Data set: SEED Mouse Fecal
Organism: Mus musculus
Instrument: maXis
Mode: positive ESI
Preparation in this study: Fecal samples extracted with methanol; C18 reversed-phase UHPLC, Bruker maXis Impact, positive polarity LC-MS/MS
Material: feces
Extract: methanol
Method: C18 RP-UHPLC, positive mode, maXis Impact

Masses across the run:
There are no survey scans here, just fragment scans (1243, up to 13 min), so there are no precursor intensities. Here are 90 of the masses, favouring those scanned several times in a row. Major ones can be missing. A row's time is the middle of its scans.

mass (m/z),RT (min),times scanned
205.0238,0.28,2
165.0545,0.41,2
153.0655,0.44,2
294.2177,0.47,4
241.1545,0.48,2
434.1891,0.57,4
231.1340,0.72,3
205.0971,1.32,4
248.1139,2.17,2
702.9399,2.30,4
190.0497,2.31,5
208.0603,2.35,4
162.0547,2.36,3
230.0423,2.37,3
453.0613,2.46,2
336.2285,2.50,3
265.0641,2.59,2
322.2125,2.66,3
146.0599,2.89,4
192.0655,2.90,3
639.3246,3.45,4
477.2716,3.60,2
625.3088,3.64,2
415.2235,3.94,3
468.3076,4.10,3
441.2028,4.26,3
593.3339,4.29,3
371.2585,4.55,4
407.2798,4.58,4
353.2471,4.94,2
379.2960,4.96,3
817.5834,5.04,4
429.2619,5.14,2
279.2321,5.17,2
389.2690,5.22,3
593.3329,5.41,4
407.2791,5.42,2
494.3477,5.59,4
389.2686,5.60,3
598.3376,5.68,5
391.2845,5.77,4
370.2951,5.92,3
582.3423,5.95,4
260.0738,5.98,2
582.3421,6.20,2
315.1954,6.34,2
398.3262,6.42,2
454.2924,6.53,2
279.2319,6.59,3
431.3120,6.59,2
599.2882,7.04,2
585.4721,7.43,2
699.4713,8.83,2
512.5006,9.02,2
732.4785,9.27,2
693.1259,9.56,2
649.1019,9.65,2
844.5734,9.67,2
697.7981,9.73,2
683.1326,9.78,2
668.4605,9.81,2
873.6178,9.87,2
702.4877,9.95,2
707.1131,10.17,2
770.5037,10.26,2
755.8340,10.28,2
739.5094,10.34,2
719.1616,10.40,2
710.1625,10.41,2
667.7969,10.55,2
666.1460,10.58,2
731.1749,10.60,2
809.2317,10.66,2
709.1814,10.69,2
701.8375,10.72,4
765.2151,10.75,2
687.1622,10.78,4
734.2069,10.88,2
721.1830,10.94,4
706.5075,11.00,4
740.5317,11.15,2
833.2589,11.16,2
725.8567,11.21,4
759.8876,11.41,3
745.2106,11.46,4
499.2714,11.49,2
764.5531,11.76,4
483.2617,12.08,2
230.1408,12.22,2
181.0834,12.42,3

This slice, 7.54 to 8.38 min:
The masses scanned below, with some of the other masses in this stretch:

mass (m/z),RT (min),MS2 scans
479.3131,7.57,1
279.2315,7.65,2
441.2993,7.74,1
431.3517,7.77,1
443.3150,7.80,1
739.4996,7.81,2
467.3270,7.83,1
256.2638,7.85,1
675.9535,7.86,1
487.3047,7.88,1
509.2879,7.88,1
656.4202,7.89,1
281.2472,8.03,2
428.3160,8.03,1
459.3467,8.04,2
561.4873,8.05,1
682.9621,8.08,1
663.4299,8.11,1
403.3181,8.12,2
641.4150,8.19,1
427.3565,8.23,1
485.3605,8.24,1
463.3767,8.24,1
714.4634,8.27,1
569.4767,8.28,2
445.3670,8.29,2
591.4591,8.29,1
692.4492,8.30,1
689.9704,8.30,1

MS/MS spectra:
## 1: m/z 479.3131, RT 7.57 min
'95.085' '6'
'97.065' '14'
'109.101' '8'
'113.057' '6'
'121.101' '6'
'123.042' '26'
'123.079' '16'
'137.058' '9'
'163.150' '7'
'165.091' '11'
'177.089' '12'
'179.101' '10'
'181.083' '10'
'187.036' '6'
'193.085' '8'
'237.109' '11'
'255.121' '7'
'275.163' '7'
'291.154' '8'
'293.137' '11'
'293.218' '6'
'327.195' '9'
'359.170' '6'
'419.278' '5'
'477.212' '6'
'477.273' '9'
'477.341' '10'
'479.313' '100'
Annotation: Ion formula probably C29H44NaO4+. (p = 0.54).
Ranked candidates for C29H44O4 [M+Na]+: CCCCCC(O)(CCCCC)CCCCCCCCC1=C(O)c2ccccc2C(=O)C1=O: 0.16; not listed: 0.84
Assigned peaks: 479.313 C29H44NaO4+ (precursor); 327.195 C21H27O3+; 275.163 C17H23O3+; 237.109 C11H18NaO4+; 193.085 C11H13O3+; 187.036 C9H8NaO3+; 181.083 C8H14NaO3+; 177.089 C9H14NaO2+; 165.091 C10H13O2+; 137.058 C6H10NaO2+; 123.079 C6H12NaO+; 123.042 C5H8NaO2+; 121.101 C9H13+; 113.057 C4H10NaO2+; 109.101 C8H13+; 97.065 C6H9O+; 95.085 C7H11+

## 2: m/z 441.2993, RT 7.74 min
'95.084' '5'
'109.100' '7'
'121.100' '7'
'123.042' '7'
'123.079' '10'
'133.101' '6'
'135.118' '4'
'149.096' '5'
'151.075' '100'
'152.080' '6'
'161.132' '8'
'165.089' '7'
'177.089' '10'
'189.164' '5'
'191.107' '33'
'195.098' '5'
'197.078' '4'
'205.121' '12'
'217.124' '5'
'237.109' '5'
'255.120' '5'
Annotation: Tentatively 13'-carboxy-gamma-tocotrienol, CC(=CCCC(C)=CCCC1(C)CCc2cc(O)c(C)c(C)c2O1)CCC=C(C)C(=O)O or a related isomer (C28H40O4, [M+H]+). (p = 0.51).
Ranked candidates for C28H40O4 [M+H]+: 13'-carboxy-gamma-tocotrienol, CC(=CCCC(C)=CCCC1(C)CCc2cc(O)c(C)c(C)c2O1)CCC=C(C)C(=O)O: 0.41; CC(=CCCC(C)=CCCC1(C)CCc2c(C)c(O)cc(C)c2O1)CCC=C(C)C(=O)O: 0.05; not listed: 0.54
Assigned peaks: 205.121 C13H17O2+; 191.107 C12H15O2+; 189.164 C14H21+; 161.132 C12H17+; 151.075 C9H11O2+; 149.096 C10H13O+; 133.101 C10H13+; 121.100 C9H13+; 109.100 C8H13+

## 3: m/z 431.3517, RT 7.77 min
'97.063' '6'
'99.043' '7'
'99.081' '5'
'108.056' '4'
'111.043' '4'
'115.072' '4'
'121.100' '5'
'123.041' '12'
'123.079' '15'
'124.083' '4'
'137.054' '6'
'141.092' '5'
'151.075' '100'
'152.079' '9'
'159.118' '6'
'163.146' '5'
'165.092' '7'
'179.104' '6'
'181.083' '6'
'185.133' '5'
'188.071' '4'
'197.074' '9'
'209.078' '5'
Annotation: Ion formula probably C28H47O3+. (p = 0.80).
Assigned peaks: 185.133 C14H17+; 151.075 C9H11O2+; 123.079 C8H11O+; 111.043 C6H7O2+; 99.081 C6H11O+; 99.043 C5H7O2+

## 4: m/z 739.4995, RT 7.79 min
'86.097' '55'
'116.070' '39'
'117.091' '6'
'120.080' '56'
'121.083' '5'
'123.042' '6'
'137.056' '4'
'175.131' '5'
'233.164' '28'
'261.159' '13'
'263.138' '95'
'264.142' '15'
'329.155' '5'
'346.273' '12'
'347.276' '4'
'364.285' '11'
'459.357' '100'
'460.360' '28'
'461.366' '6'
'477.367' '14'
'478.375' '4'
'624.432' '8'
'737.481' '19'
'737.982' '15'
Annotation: Ion C42H67N4O7+, likely [M+H]+ of C42H66N4O7; structure open. (p = 0.89). Likely class: Carboxylic acids and derivatives. A better scan would help confirm this.
Assigned peaks: 477.367 C28H49N2O4+; 459.357 C28H47N2O3+; 364.285 C22H38NO3+; 346.273 C22H36NO2+; 329.155 C23H21O2+; 263.138 C14H19N2O3+; 261.159 C15H21N2O2+; 233.164 C14H21N2O+; 137.056 C3H9N2O4+; 120.080 C8H10N+; 117.091 C6H13O2+; 116.070 C5H10NO2+; 86.097 C5H12N+

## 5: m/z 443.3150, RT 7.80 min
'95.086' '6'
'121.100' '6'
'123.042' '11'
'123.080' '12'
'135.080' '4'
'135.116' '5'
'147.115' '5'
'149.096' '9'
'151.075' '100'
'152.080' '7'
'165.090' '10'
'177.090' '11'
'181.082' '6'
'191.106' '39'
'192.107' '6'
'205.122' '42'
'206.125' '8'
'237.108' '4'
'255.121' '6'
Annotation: Tentatively CC(=CCCC1(C)CCc2c(C)c(O)cc(C)c2O1)CCC=C(C)CCCC(C)C(=O)O or a related isomer (C28H42O4, [M+H]+). (p = 0.51).
Ranked candidates for C28H42O4 [M+H]+: CC(=CCCC1(C)CCc2c(C)c(O)cc(C)c2O1)CCC=C(C)CCCC(C)C(=O)O: 0.08; COc1cc(C)c2c(c1)CCC(C)(CCC=C(C)CCC=C(C)CCCC(C)C(=O)O)O2: 0.08; CC(=CCCC1(C)CCc2cc(O)c(C)c(C)c2O1)CCC=C(C)CCCC(C)C(=O)O (in silico): 0.07; COC(=O)C(C)CCCC(C)=CCCC(C)=CCCC1(C)CCc2cc(O)cc(C)c2O1: 0.04; not listed: 0.73
Assigned peaks: 205.122 C13H17O2+; 191.106 C12H15O2+; 177.090 C11H13O2+; 165.090 C10H13O2+; 151.075 C9H11O2+; 149.096 C10H13O+; 135.116 C10H15+; 135.080 C9H11O+; 123.080 C8H11O+; 121.100 C9H13+; 95.086 C7H11+

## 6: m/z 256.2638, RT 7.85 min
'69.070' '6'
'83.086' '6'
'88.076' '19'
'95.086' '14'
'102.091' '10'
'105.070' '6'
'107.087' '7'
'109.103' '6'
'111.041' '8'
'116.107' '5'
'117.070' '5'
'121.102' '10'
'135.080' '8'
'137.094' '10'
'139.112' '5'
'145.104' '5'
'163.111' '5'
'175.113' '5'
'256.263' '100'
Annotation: Ion C16H34NO+, likely [M+H]+ of C16H33NO; structure open. (p = 0.82).
Assigned peaks: 256.263 C16H34NO+ (precursor); 139.112 C9H15O+; 121.102 C9H13+; 116.107 C6H14NO+; 102.091 C5H12NO+; 95.086 C7H11+; 88.076 C4H10NO+; 83.086 C6H11+; 69.070 C5H9+

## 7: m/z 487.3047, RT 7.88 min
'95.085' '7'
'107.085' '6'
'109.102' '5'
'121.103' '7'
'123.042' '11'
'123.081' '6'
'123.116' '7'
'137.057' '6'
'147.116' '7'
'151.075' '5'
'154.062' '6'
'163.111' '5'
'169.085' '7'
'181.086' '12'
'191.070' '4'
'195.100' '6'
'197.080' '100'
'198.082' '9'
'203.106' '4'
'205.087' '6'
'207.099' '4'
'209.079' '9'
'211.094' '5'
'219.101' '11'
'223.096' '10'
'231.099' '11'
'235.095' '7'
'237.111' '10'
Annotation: Ion formula probably C29H43O6+. (p = 0.75).
Assigned peaks: 237.111 C13H17O4+; 223.096 C12H15O4+; 219.101 C13H15O3+; 203.106 C13H15O2+; 197.080 C10H13O4+; 191.070 C11H11O3+; 181.086 C10H13O3+; 169.085 C9H13O3+; 163.111 C11H15O+; 151.075 C9H11O2+; 147.116 C11H15+; 123.116 C9H15+; 123.081 C8H11O+; 109.102 C8H13+; 107.085 C8H11+; 95.085 C7H11+

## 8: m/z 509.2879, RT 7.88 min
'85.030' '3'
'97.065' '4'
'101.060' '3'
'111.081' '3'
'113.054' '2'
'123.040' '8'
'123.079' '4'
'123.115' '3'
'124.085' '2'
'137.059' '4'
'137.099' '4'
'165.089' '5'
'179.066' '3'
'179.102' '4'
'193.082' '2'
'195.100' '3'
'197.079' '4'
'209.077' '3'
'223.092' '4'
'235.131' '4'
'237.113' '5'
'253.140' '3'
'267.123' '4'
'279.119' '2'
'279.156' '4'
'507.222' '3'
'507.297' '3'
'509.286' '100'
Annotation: Ion formula probably C29H42NaO6+. Another ion of the same compound would help confirm this. (p = 0.79).
Assigned peaks: 509.286 C29H42NaO6+ (precursor); 279.156 C14H24NaO4+; 279.119 C13H20NaO5+; 267.123 C14H19O5+; 253.140 C12H22NaO4+; 237.113 C13H17O4+; 235.131 C12H20NaO3+; 197.079 C8H14NaO4+; 195.100 C9H16NaO3+; 165.089 C8H14NaO2+; 137.059 C8H9O2+; 101.060 C5H9O2+; 97.065 C6H9O+

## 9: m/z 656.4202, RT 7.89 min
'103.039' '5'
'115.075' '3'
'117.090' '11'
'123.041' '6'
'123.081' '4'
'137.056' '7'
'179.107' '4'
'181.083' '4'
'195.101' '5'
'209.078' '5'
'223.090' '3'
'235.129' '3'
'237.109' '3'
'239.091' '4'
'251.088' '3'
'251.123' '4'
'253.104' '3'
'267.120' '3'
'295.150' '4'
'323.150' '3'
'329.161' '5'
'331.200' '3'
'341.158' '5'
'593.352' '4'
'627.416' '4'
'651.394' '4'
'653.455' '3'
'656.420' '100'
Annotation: Low-mass fragments fit 123.081 C8H11O+, 115.075 C6H11O2+, 103.039 C4H7O3+.

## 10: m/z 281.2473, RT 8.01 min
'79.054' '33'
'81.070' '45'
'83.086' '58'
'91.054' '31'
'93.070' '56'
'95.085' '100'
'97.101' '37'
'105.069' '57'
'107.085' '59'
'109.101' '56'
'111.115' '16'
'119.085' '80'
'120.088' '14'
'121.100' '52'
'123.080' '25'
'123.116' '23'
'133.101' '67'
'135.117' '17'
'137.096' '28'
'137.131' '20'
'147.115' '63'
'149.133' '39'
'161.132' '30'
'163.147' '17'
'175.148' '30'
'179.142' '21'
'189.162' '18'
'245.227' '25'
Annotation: The ion is C18H33O2+. (p = 1.00).
Assigned peaks: 245.227 C18H29+ (loss of 2 H2O); 179.142 C12H19O+; 149.133 C11H17+; 137.096 C9H13O+; 135.117 C10H15+; 133.101 C10H13+; 123.116 C9H15+; 123.080 C8H11O+; 121.100 C9H13+; 119.085 C9H11+; 109.101 C8H13+; 107.085 C8H11+; 105.069 C8H9+; 97.101 C7H13+; 95.085 C7H11+; 93.070 C7H9+; 91.054 C7H7+; 81.070 C6H9+; 79.054 C6H7+

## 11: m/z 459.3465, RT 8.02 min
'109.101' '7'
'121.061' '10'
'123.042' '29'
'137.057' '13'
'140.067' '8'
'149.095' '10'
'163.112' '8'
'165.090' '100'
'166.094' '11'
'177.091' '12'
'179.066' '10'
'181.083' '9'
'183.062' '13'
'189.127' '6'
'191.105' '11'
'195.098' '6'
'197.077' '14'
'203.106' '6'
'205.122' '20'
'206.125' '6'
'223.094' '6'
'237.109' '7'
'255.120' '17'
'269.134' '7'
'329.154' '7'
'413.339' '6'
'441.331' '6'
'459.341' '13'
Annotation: Ion formula probably C29H47O4+. (p = 0.69).
Ranked candidates: CC(=CCCC(C)CCCC(C)CCCC1(C)CCc2c(C)c(O)c(C)c(C)c2O1)C(=O)O as [M+H]+ (in silico): 0.11; Cc1c(C)c2c(c(C=O)c1O)CCC(C)(C(=O)CCC(C)CCCC(C)CCCC(C)C)O2 as [M+H]+: 0.08; CC1=C(C)C(=O)C(CCC(C)(O)CCCC(C)CCCC(C)CCCC(C)C(=O)O)=C(C)C1=O as [M+H-H2O]+: 0.04; Cc1c(C)c2c(c(C)c1OCCCCC(=O)O)CCC(C)(C=CCC(C)CCCC(C)C)O2 as [M+H]+: 0.03; not listed: 0.74
Assigned peaks: 459.341 C29H47O4+ (precursor); 413.339 C28H45O2+ (loss of CH2O2); 205.122 C13H17O2+; 203.106 C13H15O2+; 189.127 C13H17O+; 177.091 C11H13O2+; 165.090 C10H13O2+; 163.112 C11H15O+; 149.095 C10H13O+; 109.101 C8H13+

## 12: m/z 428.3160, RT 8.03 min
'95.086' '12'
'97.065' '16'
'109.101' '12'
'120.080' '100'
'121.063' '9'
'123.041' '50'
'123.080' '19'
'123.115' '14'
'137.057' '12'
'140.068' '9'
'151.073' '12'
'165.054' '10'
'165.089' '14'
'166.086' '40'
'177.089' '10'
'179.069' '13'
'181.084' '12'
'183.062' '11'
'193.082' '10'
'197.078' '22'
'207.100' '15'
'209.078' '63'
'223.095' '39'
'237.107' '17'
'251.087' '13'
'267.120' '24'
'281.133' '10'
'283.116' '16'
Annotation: Ion C27H42NO3+, likely [M+H]+ of C27H41NO3; structure open. Much of the strong signal is not assigned to this ion.

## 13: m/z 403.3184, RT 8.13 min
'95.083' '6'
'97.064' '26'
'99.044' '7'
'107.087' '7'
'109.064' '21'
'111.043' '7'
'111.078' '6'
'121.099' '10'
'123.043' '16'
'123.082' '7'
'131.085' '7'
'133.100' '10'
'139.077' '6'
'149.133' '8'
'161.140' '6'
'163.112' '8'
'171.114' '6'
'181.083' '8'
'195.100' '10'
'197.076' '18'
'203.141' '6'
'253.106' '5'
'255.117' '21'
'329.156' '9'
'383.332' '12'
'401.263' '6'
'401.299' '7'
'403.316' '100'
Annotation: Low-mass fragments fit 163.112 C11H15O+, 161.140 C6H17N4O+, 133.100 C10H13+, 131.085 C10H11+, 99.044 C5H7O2+.

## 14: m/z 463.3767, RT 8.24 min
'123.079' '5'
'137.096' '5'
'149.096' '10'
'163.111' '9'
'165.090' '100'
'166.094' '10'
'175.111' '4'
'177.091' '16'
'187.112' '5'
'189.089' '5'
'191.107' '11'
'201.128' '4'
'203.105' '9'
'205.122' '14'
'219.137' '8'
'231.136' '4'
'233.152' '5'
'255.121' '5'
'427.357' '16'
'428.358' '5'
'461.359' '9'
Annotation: Ion C29H51O4+, likely [M+H]+ of C29H50O4; structure open. (p = 0.96).
Ranked candidates for C29H50O4 [M+H]+: Cc1c(C)c2c(c(C)c1O)CCC(C)(CCCC(C)CCCC(C)(O)CCCC(C)(C)O)O2: 0.22; Cc1c(C)c2c(c(C)c1O)CCC(C)(CCCC(C)CC(O)CC(C)CCCC(C)(C)O)O2: 0.05; CC1=C(C)C(=O)C(CCC(C)(O)CCCC(C)CCCC(C)CCCC(C)CO)=C(C)C1=O: 0.04; not listed: 0.69
Assigned peaks: 427.357 C29H47O2+ (loss of 2 H2O); 219.137 C14H19O2+; 205.122 C13H17O2+; 203.105 C13H15O2+; 201.128 C14H17O+; 191.107 C12H15O2+; 187.112 C13H15O+; 177.091 C11H13O2+; 175.111 C12H15O+; 165.090 C10H13O2+; 163.111 C11H15O+; 149.096 C10H13O+; 137.096 C9H13O+

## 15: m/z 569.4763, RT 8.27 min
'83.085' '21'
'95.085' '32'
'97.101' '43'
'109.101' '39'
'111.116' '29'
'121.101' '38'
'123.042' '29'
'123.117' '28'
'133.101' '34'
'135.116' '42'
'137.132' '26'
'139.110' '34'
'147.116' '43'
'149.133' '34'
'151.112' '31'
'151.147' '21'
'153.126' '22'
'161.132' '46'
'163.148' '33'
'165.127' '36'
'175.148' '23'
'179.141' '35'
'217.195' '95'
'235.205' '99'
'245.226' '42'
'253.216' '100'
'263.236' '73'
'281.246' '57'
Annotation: Ion formula probably C34H65O6+. Another ion of the same compound would help confirm this. (p = 0.67).
Assigned peaks: 281.246 C18H33O2+; 263.236 C18H31O+; 253.216 C16H29O2+; 245.226 C18H29+; 235.205 C16H27O+; 217.195 C16H25+; 175.148 C13H19+; 165.127 C11H17O+; 163.148 C12H19+; 161.132 C12H17+; 153.126 C10H17O+; 151.112 C10H15O+; 149.133 C11H17+; 147.116 C11H15+; 137.132 C10H17+; 135.116 C10H15+; 133.101 C10H13+; 123.117 C9H15+; 121.101 C9H13+; 111.116 C8H15+; 109.101 C8H13+; 97.101 C7H13+; 95.085 C7H11+; 83.085 C6H11+

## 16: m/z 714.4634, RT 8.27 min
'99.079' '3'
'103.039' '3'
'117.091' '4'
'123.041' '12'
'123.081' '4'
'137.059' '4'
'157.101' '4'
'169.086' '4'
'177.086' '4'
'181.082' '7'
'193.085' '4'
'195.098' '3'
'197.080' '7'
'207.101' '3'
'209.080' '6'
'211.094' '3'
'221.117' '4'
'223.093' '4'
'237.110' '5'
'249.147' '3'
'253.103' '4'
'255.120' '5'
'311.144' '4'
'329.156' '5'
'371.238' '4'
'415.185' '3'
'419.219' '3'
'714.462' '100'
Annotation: Low-mass fragments fit 157.101 C12H13+, 123.081 C8H11O+, 117.091 C6H13O2+, 103.039 C4H7O3+.

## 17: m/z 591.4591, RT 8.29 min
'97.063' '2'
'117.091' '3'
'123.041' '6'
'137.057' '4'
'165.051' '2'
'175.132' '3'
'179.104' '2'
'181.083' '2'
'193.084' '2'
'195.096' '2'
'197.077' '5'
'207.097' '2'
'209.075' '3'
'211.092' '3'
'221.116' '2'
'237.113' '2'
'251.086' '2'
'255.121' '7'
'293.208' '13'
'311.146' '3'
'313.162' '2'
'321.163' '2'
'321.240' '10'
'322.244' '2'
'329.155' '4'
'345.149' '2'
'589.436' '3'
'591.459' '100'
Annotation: Ion formula probably C34H64NaO6+. A better scan would help confirm this. (p = 0.75).
Ranked candidates for C34H64O6 [M+Na]+: 4,7-di(nonanoyloxy)heptyl nonanoate, CCCCCCCCC(=O)OCCCC(CCCOC(=O)CCCCCCCC)OC(=O)CCCCCCCC: 0.10; not listed: 0.90
Assigned peaks: 591.459 C34H64NaO6+ (precursor); 321.240 C18H34NaO3+; 313.162 C14H26NaO6+; 311.146 C14H24NaO6+; 293.208 C16H30NaO3+; 255.121 C11H20NaO5+; 237.113 C13H17O4+; 197.077 C8H14NaO4+; 193.084 C9H14NaO3+; 181.083 C8H14NaO3+; 179.104 C9H16NaO2+; 175.132 C9H19O3+; 165.051 C7H10NaO3+; 137.057 C6H10NaO2+; 123.041 C5H8NaO2+; 117.091 C6H13O2+; 97.063 C4H10NaO+

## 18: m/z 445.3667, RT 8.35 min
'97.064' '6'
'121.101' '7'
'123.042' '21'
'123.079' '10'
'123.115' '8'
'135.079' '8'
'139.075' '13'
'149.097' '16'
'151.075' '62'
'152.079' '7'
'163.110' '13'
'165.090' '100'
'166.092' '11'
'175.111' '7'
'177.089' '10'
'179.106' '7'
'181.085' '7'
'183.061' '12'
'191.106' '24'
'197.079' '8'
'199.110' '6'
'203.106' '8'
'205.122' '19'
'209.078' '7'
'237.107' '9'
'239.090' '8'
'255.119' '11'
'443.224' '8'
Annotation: Elutes with scan 14, and together they fit one molecule, C29H50O4, as [M+H]+ there and [M+H-H2O]+ here. That would make the ion C29H49O3+.
Assigned peaks: 205.122 C13H17O2+; 203.106 C13H15O2+; 191.106 C12H15O2+; 181.085 C10H13O3+; 179.106 C11H15O2+; 175.111 C12H15O+; 165.090 C10H13O2+; 151.075 C9H11O2+; 139.075 C8H11O2+; 135.079 C9H11O+; 123.079 C8H11O+; 121.101 C9H13+; 97.064 C6H9O+

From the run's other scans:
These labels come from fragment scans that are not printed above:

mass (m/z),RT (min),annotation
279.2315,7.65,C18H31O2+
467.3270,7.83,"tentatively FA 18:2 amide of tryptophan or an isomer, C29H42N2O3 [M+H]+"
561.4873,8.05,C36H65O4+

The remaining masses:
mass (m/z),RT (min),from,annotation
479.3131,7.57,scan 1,tentatively C29H44NaO4+
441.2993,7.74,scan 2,"tentatively 13'-carboxy-gamma-tocotrienol or an isomer, C28H40O4 [M+H]+"
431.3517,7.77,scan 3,tentatively C28H47O3+
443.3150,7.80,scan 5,"tentatively CC(=CCCC1(C)CCc2c(C)c(O)cc(C)c2O1)CCC=C(C)CCCC(C)C(=O)O or an isomer, C28H42O4 [M+H]+"
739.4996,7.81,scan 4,probably C42H66N4O7 [M+H]+
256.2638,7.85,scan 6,probably C16H33NO [M+H]+
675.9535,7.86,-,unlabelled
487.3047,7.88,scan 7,tentatively C29H43O6+
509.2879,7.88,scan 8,tentatively C29H42NaO6+
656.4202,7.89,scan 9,unlabelled
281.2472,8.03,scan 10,C18H33O2+
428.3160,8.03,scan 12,probably C27H41NO3 [M+H]+ (the spectrum may be mixed)
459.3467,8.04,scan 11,tentatively C29H47O4+
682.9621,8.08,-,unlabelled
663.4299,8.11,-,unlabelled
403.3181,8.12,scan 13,unlabelled
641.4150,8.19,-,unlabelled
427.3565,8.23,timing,probably [M+H-2H2O]+ of the molecule that gives 463.3767 (C29H50O4)
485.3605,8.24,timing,probably [M+Na]+ of the molecule that gives 463.3767 (C29H50O4)
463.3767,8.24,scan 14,probably C29H50O4 [M+H]+
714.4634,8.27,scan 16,unlabelled
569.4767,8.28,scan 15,tentatively C34H65O6+
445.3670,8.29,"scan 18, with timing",probably [M+H-H2O]+ of the molecule that gives 463.3767 (C29H50O4)
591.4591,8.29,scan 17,tentatively C34H64NaO6+
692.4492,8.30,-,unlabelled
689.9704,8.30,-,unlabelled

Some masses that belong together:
- At 8.24 min, 4 masses probably come from one molecule, C29H50O4: 463.3767 [M+H]+, 485.3605 [M+Na]+, 445.3670 [M+H-H2O]+ and 427.3565 [M+H-2H2O]+.